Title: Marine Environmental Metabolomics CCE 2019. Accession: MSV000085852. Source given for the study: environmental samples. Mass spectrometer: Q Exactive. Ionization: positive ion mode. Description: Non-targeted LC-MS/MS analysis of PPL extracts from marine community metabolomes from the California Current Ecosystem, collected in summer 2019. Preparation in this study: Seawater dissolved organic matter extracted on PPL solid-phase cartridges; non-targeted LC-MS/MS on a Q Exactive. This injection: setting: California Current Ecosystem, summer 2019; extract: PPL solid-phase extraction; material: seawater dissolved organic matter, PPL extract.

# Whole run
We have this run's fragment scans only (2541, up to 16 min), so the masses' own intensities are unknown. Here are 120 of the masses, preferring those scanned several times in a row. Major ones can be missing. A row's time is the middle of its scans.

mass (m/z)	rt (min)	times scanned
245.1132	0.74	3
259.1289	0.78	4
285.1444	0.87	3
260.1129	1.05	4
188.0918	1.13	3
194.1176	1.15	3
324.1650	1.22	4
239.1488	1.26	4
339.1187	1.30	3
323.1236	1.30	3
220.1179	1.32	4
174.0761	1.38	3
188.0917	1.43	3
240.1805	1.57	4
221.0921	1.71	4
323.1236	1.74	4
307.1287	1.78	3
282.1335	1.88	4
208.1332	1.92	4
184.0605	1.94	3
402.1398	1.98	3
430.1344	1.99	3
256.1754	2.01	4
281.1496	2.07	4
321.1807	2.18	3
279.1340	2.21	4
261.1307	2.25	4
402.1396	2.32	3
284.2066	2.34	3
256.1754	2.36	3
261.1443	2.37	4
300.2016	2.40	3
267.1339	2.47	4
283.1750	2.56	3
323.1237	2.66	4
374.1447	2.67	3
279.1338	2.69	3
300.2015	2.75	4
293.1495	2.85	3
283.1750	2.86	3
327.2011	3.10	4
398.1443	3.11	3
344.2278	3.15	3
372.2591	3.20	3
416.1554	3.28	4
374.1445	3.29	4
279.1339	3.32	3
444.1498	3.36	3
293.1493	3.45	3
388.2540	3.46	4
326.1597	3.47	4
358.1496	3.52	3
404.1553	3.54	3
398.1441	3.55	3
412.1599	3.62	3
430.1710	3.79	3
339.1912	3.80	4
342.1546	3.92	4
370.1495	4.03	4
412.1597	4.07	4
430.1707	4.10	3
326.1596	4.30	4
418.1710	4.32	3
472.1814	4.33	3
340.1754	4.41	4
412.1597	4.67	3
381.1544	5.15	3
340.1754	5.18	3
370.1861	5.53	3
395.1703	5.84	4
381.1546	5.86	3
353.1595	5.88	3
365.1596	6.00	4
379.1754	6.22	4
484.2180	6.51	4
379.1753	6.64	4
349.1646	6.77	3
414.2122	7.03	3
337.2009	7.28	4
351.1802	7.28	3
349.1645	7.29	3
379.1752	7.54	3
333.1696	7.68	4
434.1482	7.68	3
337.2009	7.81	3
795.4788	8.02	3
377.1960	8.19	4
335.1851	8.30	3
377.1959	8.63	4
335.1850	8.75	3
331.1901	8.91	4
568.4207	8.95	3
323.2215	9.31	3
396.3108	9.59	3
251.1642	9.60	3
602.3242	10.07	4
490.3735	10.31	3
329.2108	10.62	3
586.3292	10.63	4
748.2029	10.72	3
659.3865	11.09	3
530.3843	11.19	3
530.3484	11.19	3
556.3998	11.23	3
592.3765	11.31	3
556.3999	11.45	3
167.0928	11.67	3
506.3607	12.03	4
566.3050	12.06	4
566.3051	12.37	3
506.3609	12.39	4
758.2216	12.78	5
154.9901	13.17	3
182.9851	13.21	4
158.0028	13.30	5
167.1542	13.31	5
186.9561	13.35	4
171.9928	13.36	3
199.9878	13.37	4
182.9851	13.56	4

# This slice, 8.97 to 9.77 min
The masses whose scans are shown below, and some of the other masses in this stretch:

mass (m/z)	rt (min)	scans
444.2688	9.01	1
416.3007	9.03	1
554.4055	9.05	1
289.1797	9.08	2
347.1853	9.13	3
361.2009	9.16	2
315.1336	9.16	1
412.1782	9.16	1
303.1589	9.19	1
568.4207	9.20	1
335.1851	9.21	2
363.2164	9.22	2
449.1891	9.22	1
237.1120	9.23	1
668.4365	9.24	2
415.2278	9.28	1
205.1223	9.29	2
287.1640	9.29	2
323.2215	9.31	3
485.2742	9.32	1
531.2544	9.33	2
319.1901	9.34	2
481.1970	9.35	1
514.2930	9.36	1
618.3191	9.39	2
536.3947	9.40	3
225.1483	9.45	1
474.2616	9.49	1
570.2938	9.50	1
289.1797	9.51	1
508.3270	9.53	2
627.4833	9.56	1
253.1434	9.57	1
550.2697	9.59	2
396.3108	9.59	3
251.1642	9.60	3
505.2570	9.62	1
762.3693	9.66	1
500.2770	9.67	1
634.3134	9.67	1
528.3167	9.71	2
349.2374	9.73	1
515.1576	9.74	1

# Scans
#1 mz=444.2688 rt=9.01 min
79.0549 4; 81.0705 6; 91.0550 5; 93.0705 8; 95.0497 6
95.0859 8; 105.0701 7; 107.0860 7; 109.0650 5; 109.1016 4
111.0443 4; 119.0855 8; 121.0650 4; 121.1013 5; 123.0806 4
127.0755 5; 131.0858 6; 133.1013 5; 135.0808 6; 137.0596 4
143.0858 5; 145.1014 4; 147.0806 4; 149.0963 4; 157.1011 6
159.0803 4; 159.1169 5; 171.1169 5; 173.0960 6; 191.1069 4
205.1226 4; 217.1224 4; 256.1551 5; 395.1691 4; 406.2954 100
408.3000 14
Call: Small ions: 119.0855 C9H11+, 107.0860 C8H11+, 105.0701 C8H9+, 95.0859 C7H11+, 93.0705 C7H9+. No formula scored well. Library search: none.

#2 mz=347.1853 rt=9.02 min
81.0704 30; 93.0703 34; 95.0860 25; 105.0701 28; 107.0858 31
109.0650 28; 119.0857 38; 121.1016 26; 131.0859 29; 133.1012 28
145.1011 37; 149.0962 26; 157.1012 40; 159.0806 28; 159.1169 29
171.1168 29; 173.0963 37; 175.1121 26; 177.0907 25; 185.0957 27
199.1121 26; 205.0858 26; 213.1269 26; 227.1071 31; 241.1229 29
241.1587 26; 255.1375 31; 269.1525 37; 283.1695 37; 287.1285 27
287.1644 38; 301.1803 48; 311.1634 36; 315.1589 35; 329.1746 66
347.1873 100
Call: Mass differences fit H2O to 329.1746, CH2O2 to 301.1803, C2H4O2 to 287.1644, CH2O2 + H2O to 283.1695. The ion is C20H27O5+.

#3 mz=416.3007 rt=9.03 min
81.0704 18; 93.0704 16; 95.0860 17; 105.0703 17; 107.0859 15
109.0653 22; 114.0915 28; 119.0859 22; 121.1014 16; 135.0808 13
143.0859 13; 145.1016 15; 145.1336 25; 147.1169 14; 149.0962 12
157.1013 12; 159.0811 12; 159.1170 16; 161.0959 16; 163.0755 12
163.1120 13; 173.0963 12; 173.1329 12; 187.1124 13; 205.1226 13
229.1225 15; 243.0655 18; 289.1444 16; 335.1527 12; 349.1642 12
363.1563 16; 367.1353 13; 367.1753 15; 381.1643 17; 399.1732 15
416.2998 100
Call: Ion formula probably C22H42NO6+. The call may need more than this one scan.

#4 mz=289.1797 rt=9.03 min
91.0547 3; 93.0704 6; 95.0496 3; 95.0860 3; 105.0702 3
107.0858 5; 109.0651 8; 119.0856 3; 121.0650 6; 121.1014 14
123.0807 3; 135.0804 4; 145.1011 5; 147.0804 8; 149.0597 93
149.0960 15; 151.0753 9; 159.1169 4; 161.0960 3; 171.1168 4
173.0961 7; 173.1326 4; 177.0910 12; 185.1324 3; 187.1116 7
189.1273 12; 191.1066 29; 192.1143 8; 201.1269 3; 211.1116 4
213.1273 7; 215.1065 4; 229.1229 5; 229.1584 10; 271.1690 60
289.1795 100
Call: Mass differences fit H2O to 271.1690, C2H4O2 to 229.1584. Ion C18H25O3+, likely [M+H]+ of C18H24O3; structure open.

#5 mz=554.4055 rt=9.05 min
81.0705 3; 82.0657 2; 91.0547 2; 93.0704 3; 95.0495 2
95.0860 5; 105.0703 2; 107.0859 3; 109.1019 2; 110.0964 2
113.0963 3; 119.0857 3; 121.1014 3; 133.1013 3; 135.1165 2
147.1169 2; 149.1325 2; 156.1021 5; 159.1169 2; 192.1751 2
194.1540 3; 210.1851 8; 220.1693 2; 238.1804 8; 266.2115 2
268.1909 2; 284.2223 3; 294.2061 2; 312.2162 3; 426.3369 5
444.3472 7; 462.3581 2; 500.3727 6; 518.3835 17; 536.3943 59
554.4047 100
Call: Ion C31H56NO7+, likely [M+H]+ of C31H55NO7; structure open.

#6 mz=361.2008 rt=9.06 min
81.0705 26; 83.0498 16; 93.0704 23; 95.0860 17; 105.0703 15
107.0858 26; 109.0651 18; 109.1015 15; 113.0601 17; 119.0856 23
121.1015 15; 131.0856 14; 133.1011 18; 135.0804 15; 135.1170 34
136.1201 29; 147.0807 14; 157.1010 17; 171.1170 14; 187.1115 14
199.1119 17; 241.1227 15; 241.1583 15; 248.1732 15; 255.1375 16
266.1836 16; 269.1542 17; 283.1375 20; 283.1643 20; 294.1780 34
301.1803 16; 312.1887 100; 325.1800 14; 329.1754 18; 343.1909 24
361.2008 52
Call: Mass differences fit H2O to 343.1909, CH4O to 329.1754, 2 H2O to 325.1800, C2H4O2 to 301.1803. Ion formula probably C21H29O5+.

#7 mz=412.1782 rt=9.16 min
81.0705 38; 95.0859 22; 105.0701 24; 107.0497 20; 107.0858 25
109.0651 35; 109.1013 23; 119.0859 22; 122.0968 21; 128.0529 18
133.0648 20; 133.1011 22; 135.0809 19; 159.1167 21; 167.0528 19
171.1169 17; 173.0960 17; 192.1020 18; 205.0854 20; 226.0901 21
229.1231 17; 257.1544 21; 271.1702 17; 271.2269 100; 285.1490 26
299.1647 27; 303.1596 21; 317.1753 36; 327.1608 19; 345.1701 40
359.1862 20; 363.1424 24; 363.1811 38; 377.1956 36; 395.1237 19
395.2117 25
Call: Small ions: 109.1013 C8H13+, 109.0651 C7H9O+, 107.0858 C8H11+, 105.0701 C8H9+, 81.0705 C6H9+. No formula scored well. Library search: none.

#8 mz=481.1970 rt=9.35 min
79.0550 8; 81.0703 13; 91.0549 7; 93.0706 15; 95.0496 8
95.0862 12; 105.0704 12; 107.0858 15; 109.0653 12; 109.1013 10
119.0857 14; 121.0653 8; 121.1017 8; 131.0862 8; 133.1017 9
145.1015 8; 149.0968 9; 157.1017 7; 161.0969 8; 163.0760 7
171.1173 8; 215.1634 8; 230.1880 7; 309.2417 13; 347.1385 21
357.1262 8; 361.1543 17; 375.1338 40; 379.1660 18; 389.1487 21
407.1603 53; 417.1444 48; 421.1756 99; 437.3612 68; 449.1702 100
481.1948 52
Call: Small ions: 119.0857 C9H11+, 109.0653 C7H9O+, 107.0858 C8H11+, 93.0706 C7H9+, 81.0703 C6H9+. No formula scored well. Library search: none.

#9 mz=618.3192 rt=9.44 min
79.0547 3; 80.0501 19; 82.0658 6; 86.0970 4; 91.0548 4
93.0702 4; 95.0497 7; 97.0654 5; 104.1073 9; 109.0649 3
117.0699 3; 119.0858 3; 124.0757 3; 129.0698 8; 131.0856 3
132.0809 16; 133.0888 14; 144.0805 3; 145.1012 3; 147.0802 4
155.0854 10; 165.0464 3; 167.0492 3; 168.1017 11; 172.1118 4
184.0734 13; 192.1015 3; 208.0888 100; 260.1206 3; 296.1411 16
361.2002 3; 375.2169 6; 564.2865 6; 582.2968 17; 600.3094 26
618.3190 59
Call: Best formula C33H40FN7O4 as [M+H]+; not identified further.

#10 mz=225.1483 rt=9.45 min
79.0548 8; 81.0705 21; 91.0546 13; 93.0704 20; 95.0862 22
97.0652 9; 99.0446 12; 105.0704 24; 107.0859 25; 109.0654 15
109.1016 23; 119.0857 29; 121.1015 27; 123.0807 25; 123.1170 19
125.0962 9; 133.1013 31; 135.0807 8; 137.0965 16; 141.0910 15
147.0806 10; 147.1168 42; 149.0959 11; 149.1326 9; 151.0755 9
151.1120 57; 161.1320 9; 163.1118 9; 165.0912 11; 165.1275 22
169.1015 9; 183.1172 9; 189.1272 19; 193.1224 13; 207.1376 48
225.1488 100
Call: Ion C13H21O3+, likely [M+H]+ of C13H20O3; structure open.
Structure candidates for C13H20O3 [M+H]+, most likely first: Methyl jasmonate, CCC=CCC1C(=O)CCC1CC(=O)OC, p=0.41 | something else, p=0.59

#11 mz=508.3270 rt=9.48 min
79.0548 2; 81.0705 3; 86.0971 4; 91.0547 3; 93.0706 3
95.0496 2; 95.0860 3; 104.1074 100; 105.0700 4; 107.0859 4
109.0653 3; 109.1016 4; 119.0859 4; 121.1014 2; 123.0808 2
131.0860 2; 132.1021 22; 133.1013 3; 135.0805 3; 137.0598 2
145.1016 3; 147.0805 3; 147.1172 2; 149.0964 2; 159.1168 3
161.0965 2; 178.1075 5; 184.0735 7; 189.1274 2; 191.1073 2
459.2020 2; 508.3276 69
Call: The ion is C28H46NO7+.

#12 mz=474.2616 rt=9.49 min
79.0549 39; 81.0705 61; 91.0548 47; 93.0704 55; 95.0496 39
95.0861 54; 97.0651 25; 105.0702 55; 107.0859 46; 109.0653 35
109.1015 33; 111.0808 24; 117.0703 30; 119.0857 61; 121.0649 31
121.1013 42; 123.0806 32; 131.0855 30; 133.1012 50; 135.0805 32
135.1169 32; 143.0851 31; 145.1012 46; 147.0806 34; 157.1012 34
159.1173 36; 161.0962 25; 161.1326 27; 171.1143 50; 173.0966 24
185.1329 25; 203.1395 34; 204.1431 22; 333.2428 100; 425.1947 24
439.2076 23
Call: [M+H]+ of LPE 18:4, C23H40NO7P (rule-based lipid annotation).

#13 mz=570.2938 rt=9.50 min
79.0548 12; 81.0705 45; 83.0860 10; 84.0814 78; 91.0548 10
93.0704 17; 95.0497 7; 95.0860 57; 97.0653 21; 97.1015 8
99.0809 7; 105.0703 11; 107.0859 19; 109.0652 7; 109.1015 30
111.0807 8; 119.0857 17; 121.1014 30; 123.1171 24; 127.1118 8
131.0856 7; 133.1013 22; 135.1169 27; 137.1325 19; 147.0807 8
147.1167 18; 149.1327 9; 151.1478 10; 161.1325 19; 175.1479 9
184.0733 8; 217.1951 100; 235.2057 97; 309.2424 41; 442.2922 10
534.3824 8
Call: The ion is C25H48NO11S+.

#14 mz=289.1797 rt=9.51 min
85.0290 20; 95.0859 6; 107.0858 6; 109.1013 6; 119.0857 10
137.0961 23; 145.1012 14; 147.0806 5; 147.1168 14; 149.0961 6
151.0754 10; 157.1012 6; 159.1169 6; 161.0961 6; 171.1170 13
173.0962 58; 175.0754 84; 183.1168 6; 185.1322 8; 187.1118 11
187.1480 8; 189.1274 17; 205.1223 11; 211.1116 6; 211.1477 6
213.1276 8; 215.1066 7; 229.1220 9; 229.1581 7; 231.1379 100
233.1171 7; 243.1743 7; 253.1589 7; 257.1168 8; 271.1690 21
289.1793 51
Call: The ion is C18H25O3+.

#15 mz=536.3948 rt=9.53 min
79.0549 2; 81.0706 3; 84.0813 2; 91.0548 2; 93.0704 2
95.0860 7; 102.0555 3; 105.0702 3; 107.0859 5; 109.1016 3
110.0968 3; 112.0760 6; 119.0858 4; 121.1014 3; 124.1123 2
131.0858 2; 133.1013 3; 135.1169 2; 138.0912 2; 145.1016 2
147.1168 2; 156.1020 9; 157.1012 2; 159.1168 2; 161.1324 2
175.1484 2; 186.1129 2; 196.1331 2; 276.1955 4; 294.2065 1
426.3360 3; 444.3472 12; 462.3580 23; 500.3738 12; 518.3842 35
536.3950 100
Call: The ion is C31H54NO6+.

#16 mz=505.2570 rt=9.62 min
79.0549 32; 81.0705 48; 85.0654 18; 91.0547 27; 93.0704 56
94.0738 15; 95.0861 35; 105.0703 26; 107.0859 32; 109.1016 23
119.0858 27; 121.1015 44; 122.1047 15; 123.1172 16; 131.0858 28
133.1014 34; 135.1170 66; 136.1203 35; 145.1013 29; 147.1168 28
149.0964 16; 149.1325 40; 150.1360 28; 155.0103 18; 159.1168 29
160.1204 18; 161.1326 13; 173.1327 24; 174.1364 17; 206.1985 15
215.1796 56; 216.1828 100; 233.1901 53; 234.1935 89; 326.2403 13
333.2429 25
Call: Small ions: 149.1325 C11H17+, 135.1170 C10H15+, 121.1015 C9H13+, 93.0704 C7H9+, 81.0705 C6H9+. No formula scored well. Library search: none.

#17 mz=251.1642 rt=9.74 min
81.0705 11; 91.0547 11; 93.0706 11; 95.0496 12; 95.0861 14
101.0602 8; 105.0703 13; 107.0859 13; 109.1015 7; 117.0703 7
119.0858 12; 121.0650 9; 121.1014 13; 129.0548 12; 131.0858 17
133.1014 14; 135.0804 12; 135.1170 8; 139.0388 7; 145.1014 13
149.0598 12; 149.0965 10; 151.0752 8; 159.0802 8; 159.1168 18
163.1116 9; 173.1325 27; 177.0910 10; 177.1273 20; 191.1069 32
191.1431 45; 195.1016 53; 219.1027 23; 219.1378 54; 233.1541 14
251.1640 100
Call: Ion C15H23O3+, likely [M+H]+ of C15H22O3; structure open.

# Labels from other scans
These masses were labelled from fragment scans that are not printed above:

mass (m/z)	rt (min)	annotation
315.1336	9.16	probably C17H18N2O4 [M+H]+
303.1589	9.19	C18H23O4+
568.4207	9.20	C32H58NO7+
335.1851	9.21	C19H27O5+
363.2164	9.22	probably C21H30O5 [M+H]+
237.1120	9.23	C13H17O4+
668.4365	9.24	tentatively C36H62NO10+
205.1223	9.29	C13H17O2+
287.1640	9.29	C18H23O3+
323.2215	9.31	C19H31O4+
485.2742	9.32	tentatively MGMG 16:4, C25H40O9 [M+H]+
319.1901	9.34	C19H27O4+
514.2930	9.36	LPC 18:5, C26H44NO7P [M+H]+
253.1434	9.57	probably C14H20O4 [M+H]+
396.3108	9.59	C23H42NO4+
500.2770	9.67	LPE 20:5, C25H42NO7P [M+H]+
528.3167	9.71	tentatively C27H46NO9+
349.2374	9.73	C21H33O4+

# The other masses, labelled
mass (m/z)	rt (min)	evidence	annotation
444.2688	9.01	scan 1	unassigned
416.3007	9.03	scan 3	tentatively C22H42NO6+
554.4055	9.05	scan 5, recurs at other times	probably C31H55NO7 [M+H]+ (perhaps background, or a peak's tail)
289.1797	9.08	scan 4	probably C18H24O3 [M+H]+
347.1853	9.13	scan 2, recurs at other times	C20H27O5+ (perhaps background, or a peak's tail)
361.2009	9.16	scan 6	tentatively C21H29O5+
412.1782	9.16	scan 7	unassigned
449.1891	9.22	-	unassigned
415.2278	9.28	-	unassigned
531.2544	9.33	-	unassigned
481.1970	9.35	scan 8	unassigned
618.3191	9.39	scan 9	probably C33H40FN7O4 [M+H]+
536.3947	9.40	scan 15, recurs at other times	C31H54NO6+ (perhaps background, or a peak's tail)
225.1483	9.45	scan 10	probably C13H20O3 [M+H]+
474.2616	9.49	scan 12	LPE 18:4, C23H40NO7P [M+H]+
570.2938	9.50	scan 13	C25H48NO11S+
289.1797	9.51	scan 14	C18H25O3+
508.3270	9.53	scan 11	C28H46NO7+
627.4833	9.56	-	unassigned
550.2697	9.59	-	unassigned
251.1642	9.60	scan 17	probably C15H22O3 [M+H]+
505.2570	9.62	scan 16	unassigned
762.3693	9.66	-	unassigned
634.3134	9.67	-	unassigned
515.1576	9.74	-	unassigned